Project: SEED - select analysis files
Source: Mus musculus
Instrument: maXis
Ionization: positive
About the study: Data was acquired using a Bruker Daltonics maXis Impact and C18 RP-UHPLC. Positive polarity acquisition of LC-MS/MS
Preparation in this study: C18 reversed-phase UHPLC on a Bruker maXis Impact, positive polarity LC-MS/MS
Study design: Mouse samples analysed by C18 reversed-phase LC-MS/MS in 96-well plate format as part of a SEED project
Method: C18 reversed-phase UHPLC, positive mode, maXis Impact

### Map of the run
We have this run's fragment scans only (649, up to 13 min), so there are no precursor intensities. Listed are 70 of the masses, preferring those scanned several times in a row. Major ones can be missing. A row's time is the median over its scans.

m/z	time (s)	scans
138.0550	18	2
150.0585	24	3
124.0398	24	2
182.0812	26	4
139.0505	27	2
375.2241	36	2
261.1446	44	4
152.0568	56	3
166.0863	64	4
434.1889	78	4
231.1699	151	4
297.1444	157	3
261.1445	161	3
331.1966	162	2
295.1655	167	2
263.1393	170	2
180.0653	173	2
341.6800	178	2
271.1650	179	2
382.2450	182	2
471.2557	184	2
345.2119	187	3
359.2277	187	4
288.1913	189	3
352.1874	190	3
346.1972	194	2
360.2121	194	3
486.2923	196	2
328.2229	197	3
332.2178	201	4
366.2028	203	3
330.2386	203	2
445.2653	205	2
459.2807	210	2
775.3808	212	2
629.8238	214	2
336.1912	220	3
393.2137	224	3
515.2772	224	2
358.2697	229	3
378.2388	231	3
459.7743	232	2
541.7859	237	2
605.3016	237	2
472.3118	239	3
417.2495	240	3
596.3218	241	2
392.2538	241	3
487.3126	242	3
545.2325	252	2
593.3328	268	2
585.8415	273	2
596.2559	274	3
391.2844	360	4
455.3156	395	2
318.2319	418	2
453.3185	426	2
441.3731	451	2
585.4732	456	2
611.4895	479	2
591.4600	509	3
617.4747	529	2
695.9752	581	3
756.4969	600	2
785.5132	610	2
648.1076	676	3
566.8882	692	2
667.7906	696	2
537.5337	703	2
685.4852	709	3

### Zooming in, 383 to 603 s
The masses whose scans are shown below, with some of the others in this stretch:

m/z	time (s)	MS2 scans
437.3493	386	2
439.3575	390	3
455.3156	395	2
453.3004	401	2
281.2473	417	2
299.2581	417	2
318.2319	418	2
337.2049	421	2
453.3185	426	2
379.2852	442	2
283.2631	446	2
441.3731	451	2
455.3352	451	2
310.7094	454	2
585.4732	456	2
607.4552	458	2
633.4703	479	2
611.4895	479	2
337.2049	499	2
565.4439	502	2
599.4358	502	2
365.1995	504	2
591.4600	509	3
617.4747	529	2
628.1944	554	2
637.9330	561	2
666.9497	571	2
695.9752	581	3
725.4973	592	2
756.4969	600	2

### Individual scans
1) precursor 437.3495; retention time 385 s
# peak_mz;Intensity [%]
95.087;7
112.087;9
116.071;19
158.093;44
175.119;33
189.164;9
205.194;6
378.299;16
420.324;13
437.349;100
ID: Probably FA 18:2 amide of arginine, C24H44N4O3, as [M+H]+. (p = 0.77).
Assigned peaks:
  437.349 precursor
  420.324 C24H42N3O3+ loss of NH3
  378.299 C21H38N4O2+•
  189.164 C14H21+
  175.119 C6H15N4O2+
  158.093 C6H12N3O2+
  116.071 C5H10NO2+
  112.087 C5H10N3+
  95.087 C7H11+

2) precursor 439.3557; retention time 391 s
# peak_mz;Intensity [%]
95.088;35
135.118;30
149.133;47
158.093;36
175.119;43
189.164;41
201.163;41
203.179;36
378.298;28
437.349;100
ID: Best ion formula, uncertain: C30H47O2+. A better scan would help confirm this.

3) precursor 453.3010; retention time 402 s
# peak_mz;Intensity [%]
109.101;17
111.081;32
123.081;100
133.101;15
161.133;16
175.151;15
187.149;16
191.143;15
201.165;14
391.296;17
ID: Ion formula C29H41O4+; adduct and structure open. A better scan would help confirm this. (p = 0.95).
Assigned peaks:
  201.165 C15H21+
  191.143 C13H19O+
  187.149 C14H19+
  161.133 C12H17+
  133.101 C10H13+
  123.081 C8H11O+
  111.081 C7H11O+
  109.101 C8H13+

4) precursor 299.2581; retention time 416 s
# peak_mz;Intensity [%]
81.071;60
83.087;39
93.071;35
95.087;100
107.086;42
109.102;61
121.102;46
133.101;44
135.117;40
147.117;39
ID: A weak lead: FA 18:1;O, C18H34O3, [M+H]+. (p = 0.51).
Assigned peaks:
  147.117 C11H15+
  135.117 C10H15+
  133.101 C10H13+
  121.102 C9H13+
  109.102 C8H13+
  107.086 C8H11+
  95.087 C7H11+
  93.071 C7H9+

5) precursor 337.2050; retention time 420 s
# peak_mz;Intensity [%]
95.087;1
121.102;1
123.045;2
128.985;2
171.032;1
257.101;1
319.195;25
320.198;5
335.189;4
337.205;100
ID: Best ion formula, uncertain: C19H30ClN2O+. A better scan would help confirm this. (p = 0.73).
Assigned peaks:
  337.205 precursor
  319.195 C19H28ClN2+ loss of H2O
  171.032 C7H8ClN2O+
  128.985 C4H2ClN2O+
  121.102 C9H13+
  95.087 C7H11+
Ranked candidates for C19H29ClN2O [M+H]+:
  CN1CCN(CC(c2cccc(Cl)c2)C2(O)CCCCC2)CC1: 0.33
  not listed: 0.67

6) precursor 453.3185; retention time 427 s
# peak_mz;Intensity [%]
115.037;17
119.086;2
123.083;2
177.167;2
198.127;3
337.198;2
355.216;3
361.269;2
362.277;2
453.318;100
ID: C24H46NaO6+; most likely C24H46O6 as [M+Na]+. No structure assigned. A better scan would help confirm this. (p = 0.92).
Assigned peaks:
  453.318 precursor
  119.086 C9H11+
  115.037 C3H8NaO3+

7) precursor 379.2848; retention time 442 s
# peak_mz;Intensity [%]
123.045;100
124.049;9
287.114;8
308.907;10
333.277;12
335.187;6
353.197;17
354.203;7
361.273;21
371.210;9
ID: Formula candidates: C23H39O4+ 0.64. By mass alone: 123.045 C7H7O2+.

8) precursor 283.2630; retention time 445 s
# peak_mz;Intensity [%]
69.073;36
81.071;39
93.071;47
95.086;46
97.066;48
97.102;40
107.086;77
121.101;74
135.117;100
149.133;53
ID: C18H35O2+; most likely C18H34O2 as [M+H]+. No structure assigned. (p = 0.86). Likely class: Fatty Acyls.
Assigned peaks:
  149.133 C11H17+
  135.117 C10H15+
  121.101 C9H13+
  107.086 C8H11+
  95.086 C7H11+
  93.071 C7H9+
  81.071 C6H9+

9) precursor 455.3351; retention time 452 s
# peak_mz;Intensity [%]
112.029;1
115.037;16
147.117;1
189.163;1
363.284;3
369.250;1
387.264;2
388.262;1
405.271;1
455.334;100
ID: C24H48NaO6+; most likely C24H48O6 as [M+Na]+. No structure assigned. A better scan would help confirm this. (p = 0.79).
Assigned peaks:
  455.334 precursor
  147.117 C11H15+
  115.037 C3H8NaO3+

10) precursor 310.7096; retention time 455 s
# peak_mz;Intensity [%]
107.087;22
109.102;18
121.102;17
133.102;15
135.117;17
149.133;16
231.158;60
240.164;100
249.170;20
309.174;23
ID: By mass alone: 109.102 C8H13+.

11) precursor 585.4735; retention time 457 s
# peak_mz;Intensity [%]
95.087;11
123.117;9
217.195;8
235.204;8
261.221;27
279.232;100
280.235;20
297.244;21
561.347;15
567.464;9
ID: Best ion formula, uncertain: C34H65O7+.
Assigned peaks:
  567.464 C34H63O6+ loss of H2O
  297.244 C18H33O3+
  279.232 C18H31O2+
  261.221 C18H29O+
  217.195 C16H25+
  123.117 C9H15+
  95.087 C7H11+

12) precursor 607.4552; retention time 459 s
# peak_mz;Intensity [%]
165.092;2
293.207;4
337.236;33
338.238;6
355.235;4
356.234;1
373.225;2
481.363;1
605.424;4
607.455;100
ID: Best ion formula, uncertain: C34H64NaO7+.
Assigned peaks:
  607.455 precursor
  337.236 C18H34NaO4+

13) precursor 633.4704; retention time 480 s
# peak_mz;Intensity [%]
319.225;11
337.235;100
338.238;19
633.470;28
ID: C36H66NaO7+; most likely C36H66O7 as [M+Na]+. No structure assigned. (p = 0.71).
Assigned peaks:
  633.470 precursor
  337.235 C18H34NaO4+
  319.225 C18H32NaO3+
Ranked candidates for C36H66O7 [M+Na]+:
  CCCCCC=CCC(O)C(O)CCCCCCCC(=O)OC(CCCCCCCC(=O)O)C(O)CC=CCCCCC (in silico): 0.06
  CCCCCC=CCC(O)C(O)CCCCCCCC(=O)OC(CC=CCCCCC)C(O)CCCCCCCC(=O)O (in silico): 0.03
  CCCCCCC(O)CC=CCCCCCCC(O)C(=O)OC(CCCCCCC=CCC(O)CCCCCC)C(=O)O (in silico): 0.03
  not listed: 0.88

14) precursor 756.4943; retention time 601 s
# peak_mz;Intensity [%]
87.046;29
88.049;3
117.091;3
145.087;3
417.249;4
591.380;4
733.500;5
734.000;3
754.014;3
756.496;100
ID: By mass alone: 145.087 C7H13O3+, 117.091 C6H13O2+.

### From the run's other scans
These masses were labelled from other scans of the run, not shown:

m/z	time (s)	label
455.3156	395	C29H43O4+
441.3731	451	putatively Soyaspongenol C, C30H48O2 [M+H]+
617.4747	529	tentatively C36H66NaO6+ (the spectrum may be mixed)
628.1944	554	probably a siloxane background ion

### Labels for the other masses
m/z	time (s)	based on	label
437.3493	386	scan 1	likely FA 18:2 amide of arginine, C24H44N4O3 [M+H]+
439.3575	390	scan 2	tentatively C30H47O2+
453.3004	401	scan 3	probably C29H41O4+
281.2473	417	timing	probably [M+H-H2O]+ of the molecule that gives 299.2581 (tentatively FA 18:1;O)
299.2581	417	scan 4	tentatively FA 18:1;O, C18H34O3 [M+H]+
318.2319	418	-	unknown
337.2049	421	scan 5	tentatively C19H30ClN2O+
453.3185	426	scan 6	probably C24H46O6 [M+Na]+
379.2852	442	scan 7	unknown
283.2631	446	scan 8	probably C18H34O2 [M+H]+
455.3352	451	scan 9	probably C24H48O6 [M+Na]+
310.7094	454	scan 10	unknown
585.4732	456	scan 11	tentatively C34H65O7+
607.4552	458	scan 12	tentatively C34H64NaO7+
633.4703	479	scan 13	probably C36H66O7 [M+Na]+
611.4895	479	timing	probably [M+H]+ of the molecule that gives 633.4703 (C36H66O7)
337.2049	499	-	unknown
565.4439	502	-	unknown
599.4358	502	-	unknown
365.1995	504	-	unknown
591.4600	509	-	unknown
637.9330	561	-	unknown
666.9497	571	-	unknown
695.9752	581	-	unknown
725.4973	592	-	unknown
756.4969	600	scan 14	unknown

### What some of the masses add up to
- At 417 s, 2 masses probably come from one molecule, tentatively FA 18:1;O (C18H34O3): 299.2581 [M+H]+ and 281.2473 [M+H-H2O]+.
- At 479 s, 2 masses probably come from one molecule, C36H66O7: 633.4703 [M+Na]+ and 611.4895 [M+H]+.